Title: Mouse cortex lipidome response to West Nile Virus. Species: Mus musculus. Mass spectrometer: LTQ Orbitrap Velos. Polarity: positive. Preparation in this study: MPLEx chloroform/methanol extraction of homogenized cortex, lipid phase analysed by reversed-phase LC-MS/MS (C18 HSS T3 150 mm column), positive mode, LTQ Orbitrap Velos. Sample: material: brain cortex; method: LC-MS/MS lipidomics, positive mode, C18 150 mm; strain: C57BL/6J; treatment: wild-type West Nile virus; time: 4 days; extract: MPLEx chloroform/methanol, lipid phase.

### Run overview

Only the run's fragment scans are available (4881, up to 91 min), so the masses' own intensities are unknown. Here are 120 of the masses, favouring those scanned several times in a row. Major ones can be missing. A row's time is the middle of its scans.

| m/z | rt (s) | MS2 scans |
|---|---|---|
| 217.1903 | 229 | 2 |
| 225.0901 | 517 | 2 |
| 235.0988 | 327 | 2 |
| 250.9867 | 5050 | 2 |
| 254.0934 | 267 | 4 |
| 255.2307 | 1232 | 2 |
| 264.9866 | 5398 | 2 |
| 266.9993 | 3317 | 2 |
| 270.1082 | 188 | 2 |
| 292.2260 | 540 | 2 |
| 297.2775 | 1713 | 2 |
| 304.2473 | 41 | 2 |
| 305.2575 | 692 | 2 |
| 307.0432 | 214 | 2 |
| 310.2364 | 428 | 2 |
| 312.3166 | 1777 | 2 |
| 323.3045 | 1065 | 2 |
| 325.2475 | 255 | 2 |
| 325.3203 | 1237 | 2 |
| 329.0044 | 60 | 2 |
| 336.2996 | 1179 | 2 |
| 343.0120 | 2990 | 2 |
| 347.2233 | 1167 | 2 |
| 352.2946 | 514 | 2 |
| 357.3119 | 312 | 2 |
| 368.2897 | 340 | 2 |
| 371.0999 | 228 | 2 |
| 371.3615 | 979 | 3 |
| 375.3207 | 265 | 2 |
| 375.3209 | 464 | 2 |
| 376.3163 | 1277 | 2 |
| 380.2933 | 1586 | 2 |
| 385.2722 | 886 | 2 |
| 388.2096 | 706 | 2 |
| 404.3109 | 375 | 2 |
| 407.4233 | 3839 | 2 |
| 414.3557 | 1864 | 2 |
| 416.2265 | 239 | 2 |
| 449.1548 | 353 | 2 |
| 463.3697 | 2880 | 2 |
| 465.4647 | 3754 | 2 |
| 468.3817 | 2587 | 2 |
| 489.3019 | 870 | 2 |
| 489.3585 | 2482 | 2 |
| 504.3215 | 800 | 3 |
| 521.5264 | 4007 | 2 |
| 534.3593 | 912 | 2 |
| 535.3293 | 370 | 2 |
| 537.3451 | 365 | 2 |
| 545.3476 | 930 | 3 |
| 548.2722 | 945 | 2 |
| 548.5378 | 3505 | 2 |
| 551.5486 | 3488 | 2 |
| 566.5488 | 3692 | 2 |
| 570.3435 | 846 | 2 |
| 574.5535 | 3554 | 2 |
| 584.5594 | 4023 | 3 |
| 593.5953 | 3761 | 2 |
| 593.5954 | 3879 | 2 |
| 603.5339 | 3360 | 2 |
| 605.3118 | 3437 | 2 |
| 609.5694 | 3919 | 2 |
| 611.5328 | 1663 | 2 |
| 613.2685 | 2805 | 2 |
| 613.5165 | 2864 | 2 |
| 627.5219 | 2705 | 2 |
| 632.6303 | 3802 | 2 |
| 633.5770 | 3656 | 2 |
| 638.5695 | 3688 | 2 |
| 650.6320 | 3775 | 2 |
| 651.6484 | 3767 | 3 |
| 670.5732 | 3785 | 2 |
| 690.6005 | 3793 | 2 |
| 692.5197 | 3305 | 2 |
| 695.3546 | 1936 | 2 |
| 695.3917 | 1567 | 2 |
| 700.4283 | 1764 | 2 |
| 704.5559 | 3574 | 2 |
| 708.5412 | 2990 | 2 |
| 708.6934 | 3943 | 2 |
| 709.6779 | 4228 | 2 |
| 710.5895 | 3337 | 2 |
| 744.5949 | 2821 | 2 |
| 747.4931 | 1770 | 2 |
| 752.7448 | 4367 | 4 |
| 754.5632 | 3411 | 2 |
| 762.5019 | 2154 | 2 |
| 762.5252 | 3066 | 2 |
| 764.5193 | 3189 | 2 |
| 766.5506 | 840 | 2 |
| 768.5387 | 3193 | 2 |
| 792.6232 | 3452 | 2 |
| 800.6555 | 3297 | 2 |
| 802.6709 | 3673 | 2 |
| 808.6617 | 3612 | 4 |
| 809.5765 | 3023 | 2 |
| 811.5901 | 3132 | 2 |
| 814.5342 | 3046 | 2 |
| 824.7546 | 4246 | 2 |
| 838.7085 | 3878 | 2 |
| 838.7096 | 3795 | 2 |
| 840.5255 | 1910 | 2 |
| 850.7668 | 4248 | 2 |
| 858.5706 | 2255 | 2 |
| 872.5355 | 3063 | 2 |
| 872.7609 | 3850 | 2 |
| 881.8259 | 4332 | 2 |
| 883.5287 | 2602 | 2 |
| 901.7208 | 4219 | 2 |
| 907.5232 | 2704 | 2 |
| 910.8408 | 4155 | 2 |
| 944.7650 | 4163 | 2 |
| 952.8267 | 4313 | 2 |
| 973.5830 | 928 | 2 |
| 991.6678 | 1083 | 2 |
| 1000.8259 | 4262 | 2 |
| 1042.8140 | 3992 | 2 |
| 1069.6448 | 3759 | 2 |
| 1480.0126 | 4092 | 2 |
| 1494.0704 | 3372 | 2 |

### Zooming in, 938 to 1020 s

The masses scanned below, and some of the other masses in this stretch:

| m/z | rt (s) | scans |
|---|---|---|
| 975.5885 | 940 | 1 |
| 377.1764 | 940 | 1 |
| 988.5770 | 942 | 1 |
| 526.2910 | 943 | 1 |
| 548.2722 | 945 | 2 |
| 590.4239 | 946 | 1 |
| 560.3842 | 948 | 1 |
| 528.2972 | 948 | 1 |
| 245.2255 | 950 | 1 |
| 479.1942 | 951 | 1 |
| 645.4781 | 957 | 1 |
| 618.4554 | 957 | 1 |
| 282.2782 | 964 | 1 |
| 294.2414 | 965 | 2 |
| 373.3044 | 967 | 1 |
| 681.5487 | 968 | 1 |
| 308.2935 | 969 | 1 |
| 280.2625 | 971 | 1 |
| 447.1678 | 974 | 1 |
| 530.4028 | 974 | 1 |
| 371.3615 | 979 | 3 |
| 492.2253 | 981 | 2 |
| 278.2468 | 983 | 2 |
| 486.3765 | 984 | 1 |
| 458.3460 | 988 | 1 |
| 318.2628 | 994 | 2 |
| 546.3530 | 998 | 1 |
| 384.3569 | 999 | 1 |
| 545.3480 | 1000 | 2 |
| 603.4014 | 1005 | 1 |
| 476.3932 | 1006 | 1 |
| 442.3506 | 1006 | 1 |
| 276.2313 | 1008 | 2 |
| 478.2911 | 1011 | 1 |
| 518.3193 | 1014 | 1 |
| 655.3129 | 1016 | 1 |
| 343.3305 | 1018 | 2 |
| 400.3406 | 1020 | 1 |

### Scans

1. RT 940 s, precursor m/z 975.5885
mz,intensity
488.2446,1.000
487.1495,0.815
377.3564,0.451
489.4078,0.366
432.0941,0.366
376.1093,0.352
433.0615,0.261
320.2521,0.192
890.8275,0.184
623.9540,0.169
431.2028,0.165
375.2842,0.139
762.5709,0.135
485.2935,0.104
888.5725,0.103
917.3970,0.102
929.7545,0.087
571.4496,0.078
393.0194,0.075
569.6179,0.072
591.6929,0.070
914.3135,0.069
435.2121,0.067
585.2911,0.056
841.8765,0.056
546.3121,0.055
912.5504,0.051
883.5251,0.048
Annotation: Ion formula probably C58H87O8P2+. What was isolated is the M+2 isotope of that ion.

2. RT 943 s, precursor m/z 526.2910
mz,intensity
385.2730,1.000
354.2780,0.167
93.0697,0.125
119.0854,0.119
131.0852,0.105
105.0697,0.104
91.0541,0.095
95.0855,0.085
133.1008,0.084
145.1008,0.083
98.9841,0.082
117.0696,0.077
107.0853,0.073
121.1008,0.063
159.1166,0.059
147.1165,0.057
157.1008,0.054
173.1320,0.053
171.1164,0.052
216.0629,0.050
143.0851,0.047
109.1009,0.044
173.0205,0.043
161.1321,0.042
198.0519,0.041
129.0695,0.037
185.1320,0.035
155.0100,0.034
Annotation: Level 3: LPE 22:6 | C27H44NO7P | [M+H]+.
Peak assignments: m/z 385.2730 C25H37O3+ (C2H8NO4P lost) | m/z 354.2780 C24H36NO+ (C3H9O6P lost) | m/z 216.0629 C5H15NO6P+ | m/z 198.0519 C5H13NO5P+ | m/z 173.1320 C13H17+ | m/z 173.0205 C3H10O6P+ | m/z 171.1164 C13H15+ | m/z 161.1321 C12H17+ | m/z 159.1166 C12H15+ | m/z 157.1008 C12H13+ | m/z 147.1165 C11H15+ | m/z 145.1008 C11H13+ | m/z 143.0851 C11H11+ | m/z 133.1008 C10H13+ | m/z 131.0852 C10H11+ | m/z 121.1008 C9H13+ | m/z 119.0854 C9H11+ | m/z 117.0696 C9H9+ | m/z 109.1009 C8H13+ | m/z 107.0853 C8H11+ | m/z 105.0697 C8H9+ | m/z 98.9841 H4O4P+ | m/z 95.0855 C7H11+ | m/z 93.0697 C7H9+ | m/z 91.0541 C7H7+

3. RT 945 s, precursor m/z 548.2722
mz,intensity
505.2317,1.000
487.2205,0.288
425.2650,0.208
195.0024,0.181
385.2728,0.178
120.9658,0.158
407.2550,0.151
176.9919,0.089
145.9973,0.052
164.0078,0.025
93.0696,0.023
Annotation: Appears at about the same time as scan 2, and together they fit one molecule, C27H44NO7P, as [M+H]+ there and [M+Na]+ here. Probably LPE 22:6, C27H44NO7P, as [M+Na]+. Estimated probability 0.77.
Peak assignments: m/z 505.2317 C25H39NaO7P+ (C2H5N lost) | m/z 487.2205 C25H37NaO6P+ (C2H7NO lost) | m/z 385.2728 C25H37O3+ (C2H7NNaO4P lost) | m/z 195.0024 C3H9NaO6P+ | m/z 176.9919 C3H7NaO5P+ | m/z 145.9973 C2H6NNaO3P+

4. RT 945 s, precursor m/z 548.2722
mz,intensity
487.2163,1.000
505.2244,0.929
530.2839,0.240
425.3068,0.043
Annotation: Comes out with scan 2, and the two masses fit one molecule, C27H44NO7P, as [M+H]+ there and [M+Na]+ here. The ion is then C27H44NNaO7P+.

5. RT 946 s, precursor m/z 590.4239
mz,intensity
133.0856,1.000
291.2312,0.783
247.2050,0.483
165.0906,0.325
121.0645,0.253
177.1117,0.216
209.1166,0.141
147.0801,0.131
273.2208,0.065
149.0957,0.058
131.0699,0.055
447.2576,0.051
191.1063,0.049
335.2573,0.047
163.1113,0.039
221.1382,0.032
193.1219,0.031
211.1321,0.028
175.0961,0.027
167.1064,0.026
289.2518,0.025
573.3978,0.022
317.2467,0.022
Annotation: [M+NH4]+ of C31H56O9; a weak lead is CCCCCCCCCc1ccc(OCCOCCOCCOCCOCCOCCOCCOCCO)cc1 or something close to it. Estimated probability 0.52.
Peak assignments: m/z 447.2576 C22H39O9+ (C9H21N lost) | m/z 291.2312 C19H31O2+ | m/z 273.2208 C19H29O+ | m/z 247.2050 C17H27O+ | m/z 209.1166 C12H17O3+ | m/z 191.1063 C12H15O2+ | m/z 165.0906 C10H13O2+ | m/z 149.0957 C10H13O+ | m/z 147.0801 C10H11O+ | m/z 131.0699 C6H11O3+ | m/z 121.0645 C8H9O+
Candidates for C31H56O9 [M+NH4]+, with the chance of each: CCCCCCCCCc1ccc(OCCOCCOCCOCCOCCOCCOCCOCCO)cc1, p=32% | CCCCCCC(C)(C)c1ccc(OCCOCCOCCOCCOCCOCCOCCOCCO)cc1, p=6% | CCC(C)CCC(CC)c1ccc(OCCOCCOCCOCCOCCOCCOCCOCCO)cc1, p=4% | CCCCC(CCCC)c1ccc(OCCOCCOCCOCCOCCOCCOCCOCCO)cc1, p=4% | CCCCCC(C)(CC)c1ccc(OCCOCCOCCOCCOCCOCCOCCOCCO)cc1, p=3% | none of these, p=51%

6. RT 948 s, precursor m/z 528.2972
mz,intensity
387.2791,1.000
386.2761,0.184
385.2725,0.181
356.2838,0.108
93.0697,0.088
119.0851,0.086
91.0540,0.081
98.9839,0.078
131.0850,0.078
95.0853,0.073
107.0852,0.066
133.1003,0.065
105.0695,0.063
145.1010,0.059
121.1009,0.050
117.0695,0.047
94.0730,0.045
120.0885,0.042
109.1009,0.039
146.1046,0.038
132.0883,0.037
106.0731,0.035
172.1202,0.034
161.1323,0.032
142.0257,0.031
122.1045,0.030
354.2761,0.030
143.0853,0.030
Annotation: Ion formula probably C27H45NO7P+. What was isolated is the M+2 isotope of that ion. Estimated probability 0.69.

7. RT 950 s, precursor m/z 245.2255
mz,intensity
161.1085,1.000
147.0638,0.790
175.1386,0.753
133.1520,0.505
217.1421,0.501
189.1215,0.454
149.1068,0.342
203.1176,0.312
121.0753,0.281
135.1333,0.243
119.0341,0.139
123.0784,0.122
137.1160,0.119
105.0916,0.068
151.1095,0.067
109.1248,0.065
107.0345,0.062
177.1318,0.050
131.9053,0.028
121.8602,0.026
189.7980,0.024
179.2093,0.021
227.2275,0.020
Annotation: Composition C18H29+; not identified further. A better scan would help confirm this. Much of the strong signal is not assigned to this ion.

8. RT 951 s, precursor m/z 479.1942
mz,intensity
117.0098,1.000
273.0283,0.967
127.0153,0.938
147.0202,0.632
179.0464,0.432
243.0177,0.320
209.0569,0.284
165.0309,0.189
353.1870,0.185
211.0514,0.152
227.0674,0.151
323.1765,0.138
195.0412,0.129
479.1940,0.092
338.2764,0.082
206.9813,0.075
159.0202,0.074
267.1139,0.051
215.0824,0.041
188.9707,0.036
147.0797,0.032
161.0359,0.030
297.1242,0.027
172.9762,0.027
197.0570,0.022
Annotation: C21H37O8P2+; most likely C21H36O8P2 as [M+H]+. No structure assigned. Estimated probability 0.81.
Peak assignments: m/z 479.1940 C21H37O8P2+ (precursor) | m/z 353.1870 C19H30O4P+ (C2H7O4P lost) | m/z 323.1765 C18H28O3P+ (C3H9O5P lost) | m/z 273.0283 C7H15O7P2+ | m/z 267.1139 C14H20O3P+ | m/z 243.0177 C6H13O6P2+ | m/z 215.0824 C10H16O3P+ | m/z 211.0514 C10H12O3P+ | m/z 209.0569 C7H14O5P+ | m/z 206.9813 C2H9O7P2+ | m/z 195.0412 C6H12O5P+ | m/z 179.0464 C6H12O4P+ | m/z 165.0309 C5H10O4P+ | m/z 159.0202 C6H8O3P+ | m/z 147.0202 C5H8O3P+ | m/z 127.0153 C2H8O4P+
Candidates for C21H36O8P2 [M+H]+, with the chance of each: COP(=O)(OC)OCC1(CO)COP(Oc2ccc(C(C)(C)C)cc2C(C)(C)C)OC1 (in silico), p=13% | none of these, p=87%

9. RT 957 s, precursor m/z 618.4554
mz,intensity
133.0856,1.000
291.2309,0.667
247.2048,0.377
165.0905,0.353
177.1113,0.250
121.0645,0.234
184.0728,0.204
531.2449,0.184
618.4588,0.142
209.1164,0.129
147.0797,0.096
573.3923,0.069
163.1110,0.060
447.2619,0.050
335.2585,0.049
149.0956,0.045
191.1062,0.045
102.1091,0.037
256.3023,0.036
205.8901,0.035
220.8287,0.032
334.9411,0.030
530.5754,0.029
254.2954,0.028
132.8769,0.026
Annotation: Formula candidates: C33H64NO9+ 0.66. Assuming C33H64NO9+: fragments: 335.2585 C21H35O3+, 291.2309 C19H31O2+, 247.2048 C17H27O+, 209.1164 C12H17O3+, 191.1062 C12H15O2+, 165.0905 C10H13O2+, 163.1110 C11H15O+, 149.0956 C10H13O+, 147.0797 C10H11O+, 121.0645 C8H9O+.

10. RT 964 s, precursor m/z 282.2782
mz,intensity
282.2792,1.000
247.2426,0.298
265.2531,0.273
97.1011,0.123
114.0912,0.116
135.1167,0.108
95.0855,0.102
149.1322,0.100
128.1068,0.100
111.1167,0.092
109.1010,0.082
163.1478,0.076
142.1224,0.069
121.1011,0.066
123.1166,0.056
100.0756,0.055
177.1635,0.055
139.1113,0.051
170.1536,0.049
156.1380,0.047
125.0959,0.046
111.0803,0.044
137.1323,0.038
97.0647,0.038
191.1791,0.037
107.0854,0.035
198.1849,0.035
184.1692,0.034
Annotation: Tentatively the lipid FA 18:1 amide (C18H35NO, [M+H]+). Estimated probability 0.55.
Peak assignments: m/z 282.2792 C18H36NO+ (precursor) | m/z 265.2531 C18H33O+ (NH3 lost) | m/z 247.2426 C18H31+ (H2O + NH3 lost) | m/z 198.1849 C12H24NO+ (C6H12 lost) | m/z 184.1692 C11H22NO+ (C7H14 lost) | m/z 170.1536 C10H20NO+ (C8H16 lost) | m/z 156.1380 C9H18NO+ (C9H18 lost) | m/z 149.1322 C11H17+ | m/z 142.1224 C8H16NO+ (C10H20 lost) | m/z 139.1113 C9H15O+ (C9H21N lost) | m/z 137.1323 C10H17+ (C8H19NO lost) | m/z 135.1167 C10H15+ | m/z 128.1068 C7H14NO+ (C11H22 lost) | m/z 125.0959 C8H13O+ (C10H23N lost) | m/z 123.1166 C9H15+ (C9H21NO lost) | m/z 121.1011 C9H13+ | m/z 114.0912 C6H12NO+ (C12H24 lost) | m/z 111.1167 C8H15+ (C10H21NO lost) | m/z 111.0803 C7H11O+ (C11H25N lost) | m/z 109.1010 C8H13+ (C10H23NO lost) | m/z 107.0854 C8H11+ | m/z 100.0756 C5H10NO+ (C13H26 lost) | m/z 97.1011 C7H13+ (C11H23NO lost) | m/z 97.0647 C6H9O+ (C12H27N lost) | m/z 95.0855 C7H11+ (C11H25NO lost)

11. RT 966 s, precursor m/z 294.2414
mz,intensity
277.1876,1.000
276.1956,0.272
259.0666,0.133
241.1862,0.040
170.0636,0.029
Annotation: Composition C18H32NO2+; not identified further. A better scan would help confirm this. Much of the strong signal is not assigned to this ion.

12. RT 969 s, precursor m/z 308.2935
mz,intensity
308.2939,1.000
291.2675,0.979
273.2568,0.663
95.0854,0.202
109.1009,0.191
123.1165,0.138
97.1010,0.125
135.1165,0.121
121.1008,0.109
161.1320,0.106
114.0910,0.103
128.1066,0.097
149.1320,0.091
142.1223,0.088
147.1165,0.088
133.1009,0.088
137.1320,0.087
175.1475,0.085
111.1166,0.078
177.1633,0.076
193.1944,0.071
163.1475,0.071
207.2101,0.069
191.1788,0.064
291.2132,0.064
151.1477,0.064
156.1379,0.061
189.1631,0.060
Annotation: Probably FA 20:2 amide, C20H37NO, as [M+H]+. Estimated probability 0.88.
Peak assignments: m/z 308.2939 C20H38NO+ (precursor) | m/z 291.2675 C20H35O+ (NH3 lost) | m/z 273.2568 C20H33+ (H2O + NH3 lost) | m/z 207.2101 C15H27+ (C5H11NO lost) | m/z 193.1944 C14H25+ (C6H13NO lost) | m/z 191.1788 C14H23+ (C6H15NO lost) | m/z 177.1633 C13H21+ (C7H17NO lost) | m/z 163.1475 C12H19+ (C8H19NO lost) | m/z 161.1320 C12H17+ | m/z 156.1379 C9H18NO+ (C11H20 lost) | m/z 151.1477 C11H19+ (C9H19NO lost) | m/z 149.1320 C11H17+ (C9H21NO lost) | m/z 147.1165 C11H15+ | m/z 142.1223 C8H16NO+ (C12H22 lost) | m/z 137.1320 C10H17+ (C10H21NO lost) | m/z 135.1165 C10H15+ (C10H23NO lost) | m/z 133.1009 C10H13+ | m/z 128.1066 C7H14NO+ (C13H24 lost) | m/z 123.1165 C9H15+ (C11H23NO lost) | m/z 121.1008 C9H13+ (C11H25NO lost) | m/z 114.0910 C6H12NO+ (C14H26 lost) | m/z 111.1166 C8H15+ (C12H23NO lost) | m/z 109.1009 C8H13+ (C12H25NO lost) | m/z 97.1010 C7H13+ | m/z 95.0854 C7H11+

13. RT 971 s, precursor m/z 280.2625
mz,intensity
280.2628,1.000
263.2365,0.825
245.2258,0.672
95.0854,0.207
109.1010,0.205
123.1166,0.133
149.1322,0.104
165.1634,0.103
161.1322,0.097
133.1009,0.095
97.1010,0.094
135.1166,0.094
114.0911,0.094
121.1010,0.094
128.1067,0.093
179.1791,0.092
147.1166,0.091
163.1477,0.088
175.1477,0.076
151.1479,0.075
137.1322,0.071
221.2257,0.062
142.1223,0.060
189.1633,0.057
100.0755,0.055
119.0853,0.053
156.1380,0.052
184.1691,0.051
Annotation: Probably FA 18:2 amide, C18H33NO, as [M+H]+. Estimated probability 0.72.
Peak assignments: m/z 280.2628 C18H34NO+ (precursor) | m/z 263.2365 C18H31O+ (NH3 lost) | m/z 245.2258 C18H29+ (H2O + NH3 lost) | m/z 221.2257 C16H29+ (C2H5NO lost) | m/z 184.1691 C11H22NO+ (C7H12 lost) | m/z 179.1791 C13H23+ (C5H11NO lost) | m/z 165.1634 C12H21+ (C6H13NO lost) | m/z 163.1477 C12H19+ (C6H15NO lost) | m/z 156.1380 C9H18NO+ (C9H16 lost) | m/z 151.1479 C11H19+ (C7H15NO lost) | m/z 149.1322 C11H17+ (C7H17NO lost) | m/z 147.1166 C11H15+ | m/z 142.1223 C8H16NO+ (C10H18 lost) | m/z 137.1322 C10H17+ (C8H17NO lost) | m/z 135.1166 C10H15+ (C8H19NO lost) | m/z 133.1009 C10H13+ | m/z 128.1067 C7H14NO+ (C11H20 lost) | m/z 123.1166 C9H15+ (C9H19NO lost) | m/z 121.1010 C9H13+ (C9H21NO lost) | m/z 119.0853 C9H11+ | m/z 114.0911 C6H12NO+ (C12H22 lost) | m/z 109.1010 C8H13+ (C10H21NO lost) | m/z 100.0755 C5H10NO+ (C13H24 lost) | m/z 97.1010 C7H13+ (C11H21NO lost) | m/z 95.0854 C7H11+ (C11H23NO lost)

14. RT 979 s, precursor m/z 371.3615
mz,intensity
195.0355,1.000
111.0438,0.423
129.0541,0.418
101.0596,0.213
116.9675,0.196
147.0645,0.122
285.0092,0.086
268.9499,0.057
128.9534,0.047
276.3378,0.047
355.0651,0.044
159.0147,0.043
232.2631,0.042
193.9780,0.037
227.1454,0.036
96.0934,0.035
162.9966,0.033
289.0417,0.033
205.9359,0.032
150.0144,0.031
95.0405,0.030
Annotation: Low-mass fragments fit 111.0438 C6H7O2+, 101.0596 C5H9O2+.

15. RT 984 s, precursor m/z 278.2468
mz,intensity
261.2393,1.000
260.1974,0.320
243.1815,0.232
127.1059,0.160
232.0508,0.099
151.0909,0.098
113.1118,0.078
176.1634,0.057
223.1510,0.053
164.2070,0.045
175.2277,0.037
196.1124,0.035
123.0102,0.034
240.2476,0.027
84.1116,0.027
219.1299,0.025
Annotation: Composition C18H32NO+; not identified further. A better scan would help confirm this. Much of the strong signal is not assigned to this ion.

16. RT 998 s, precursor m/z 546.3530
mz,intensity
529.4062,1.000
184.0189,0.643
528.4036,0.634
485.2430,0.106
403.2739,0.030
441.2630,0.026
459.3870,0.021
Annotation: Composition C28H53NO7P+; not identified further. A better scan would help confirm this. Much of the strong signal is not assigned to this ion.

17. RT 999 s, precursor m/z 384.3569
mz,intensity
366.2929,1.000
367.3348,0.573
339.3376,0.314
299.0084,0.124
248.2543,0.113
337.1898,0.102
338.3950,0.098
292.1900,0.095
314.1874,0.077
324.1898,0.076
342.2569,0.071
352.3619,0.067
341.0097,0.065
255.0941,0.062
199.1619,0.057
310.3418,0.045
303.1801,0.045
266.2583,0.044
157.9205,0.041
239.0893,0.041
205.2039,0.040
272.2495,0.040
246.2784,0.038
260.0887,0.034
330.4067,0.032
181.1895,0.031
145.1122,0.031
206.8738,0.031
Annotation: Ion formula probably C22H46N3O2+. A better scan would help confirm this.

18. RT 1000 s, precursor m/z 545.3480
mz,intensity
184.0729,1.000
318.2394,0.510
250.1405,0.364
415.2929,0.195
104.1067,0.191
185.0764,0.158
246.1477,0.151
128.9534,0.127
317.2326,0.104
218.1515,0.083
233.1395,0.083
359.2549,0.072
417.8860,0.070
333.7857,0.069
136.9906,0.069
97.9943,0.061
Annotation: Ion formula probably C31H50N2O4P+. This ion alone may not settle the call.

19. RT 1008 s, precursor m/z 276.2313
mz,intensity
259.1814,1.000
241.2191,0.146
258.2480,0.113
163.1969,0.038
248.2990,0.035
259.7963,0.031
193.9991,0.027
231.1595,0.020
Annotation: Composition C18H30NO+; not identified further. A better scan would help confirm this. Much of the strong signal is not assigned to this ion.

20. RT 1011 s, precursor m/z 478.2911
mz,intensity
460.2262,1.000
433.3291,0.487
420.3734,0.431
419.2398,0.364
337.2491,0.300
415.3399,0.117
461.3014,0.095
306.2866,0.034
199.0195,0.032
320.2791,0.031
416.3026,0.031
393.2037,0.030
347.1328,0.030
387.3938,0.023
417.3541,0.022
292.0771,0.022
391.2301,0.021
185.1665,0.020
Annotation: Composition C23H45NO7P+; not identified further. A better scan would help confirm this.

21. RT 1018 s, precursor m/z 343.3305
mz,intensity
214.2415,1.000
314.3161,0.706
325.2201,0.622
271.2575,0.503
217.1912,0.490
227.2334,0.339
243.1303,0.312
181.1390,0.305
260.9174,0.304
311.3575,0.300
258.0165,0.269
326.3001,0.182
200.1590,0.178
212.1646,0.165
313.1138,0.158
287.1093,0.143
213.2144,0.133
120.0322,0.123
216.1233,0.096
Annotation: Ion formula probably C20H43N2O2+. A better scan would help confirm this.

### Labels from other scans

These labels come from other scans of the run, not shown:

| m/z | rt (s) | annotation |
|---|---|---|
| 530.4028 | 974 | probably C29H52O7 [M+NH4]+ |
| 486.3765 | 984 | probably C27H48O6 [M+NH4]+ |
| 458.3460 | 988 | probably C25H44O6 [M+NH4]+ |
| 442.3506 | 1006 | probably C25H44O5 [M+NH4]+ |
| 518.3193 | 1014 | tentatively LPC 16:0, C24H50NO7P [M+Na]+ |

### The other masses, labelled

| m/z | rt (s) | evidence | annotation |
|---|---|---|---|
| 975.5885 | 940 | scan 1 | perhaps an isotope peak of C58H87O8P2+ |
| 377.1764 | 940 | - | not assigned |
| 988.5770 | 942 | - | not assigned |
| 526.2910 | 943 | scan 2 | LPE 22:6, C27H44NO7P [M+H]+ |
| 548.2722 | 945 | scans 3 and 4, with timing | probably [M+Na]+ of the molecule that gives 526.2910 (LPE 22:6) |
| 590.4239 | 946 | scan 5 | tentatively CCCCCCCCCc1ccc(OCCOCCOCCOCCOCCOCCOCCOCCO)cc1 or an isomer, C31H56O9 [M+NH4]+, usually a lab contaminant |
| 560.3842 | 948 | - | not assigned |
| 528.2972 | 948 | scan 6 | perhaps an isotope peak of C27H45NO7P+ |
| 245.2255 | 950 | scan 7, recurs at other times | probably C18H29+ (the spectrum may be mixed) (perhaps background, or a peak's tail) |
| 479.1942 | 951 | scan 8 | probably C21H36O8P2 [M+H]+ |
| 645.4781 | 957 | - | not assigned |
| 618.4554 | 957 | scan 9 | not assigned |
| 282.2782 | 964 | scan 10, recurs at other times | tentatively FA 18:1 amide, C18H35NO [M+H]+, usually a lab contaminant (perhaps background, or a peak's tail) |
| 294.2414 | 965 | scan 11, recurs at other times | probably C18H32NO2+ (the spectrum may be mixed) (perhaps background, or a peak's tail) |
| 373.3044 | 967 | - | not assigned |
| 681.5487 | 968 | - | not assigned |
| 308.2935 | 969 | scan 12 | likely FA 20:2 amide, C20H37NO [M+H]+ |
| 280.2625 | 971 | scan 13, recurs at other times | likely FA 18:2 amide, C18H33NO [M+H]+ (perhaps background, or a peak's tail) |
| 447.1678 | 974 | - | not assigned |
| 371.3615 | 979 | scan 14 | not assigned |
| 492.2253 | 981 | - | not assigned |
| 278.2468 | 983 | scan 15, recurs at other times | probably C18H32NO+ (the spectrum may be mixed) (perhaps background, or a peak's tail) |
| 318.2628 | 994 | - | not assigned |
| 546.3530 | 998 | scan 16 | probably C28H53NO7P+ (the spectrum may be mixed) |
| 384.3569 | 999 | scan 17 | tentatively C22H46N3O2+ |
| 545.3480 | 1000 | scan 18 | tentatively C31H50N2O4P+ |
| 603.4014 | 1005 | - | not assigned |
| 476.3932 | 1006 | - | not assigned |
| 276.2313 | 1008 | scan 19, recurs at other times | probably C18H30NO+ (the spectrum may be mixed) (perhaps background, or a peak's tail) |
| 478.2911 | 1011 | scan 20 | probably C23H45NO7P+ |
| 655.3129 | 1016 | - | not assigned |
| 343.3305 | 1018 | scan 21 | tentatively C20H43N2O2+ |
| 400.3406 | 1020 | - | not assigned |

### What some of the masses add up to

- At 943 s, 2 masses probably come from one molecule, LPE 22:6 (C27H44NO7P): 526.2910 [M+H]+ and 548.2722 [M+Na]+.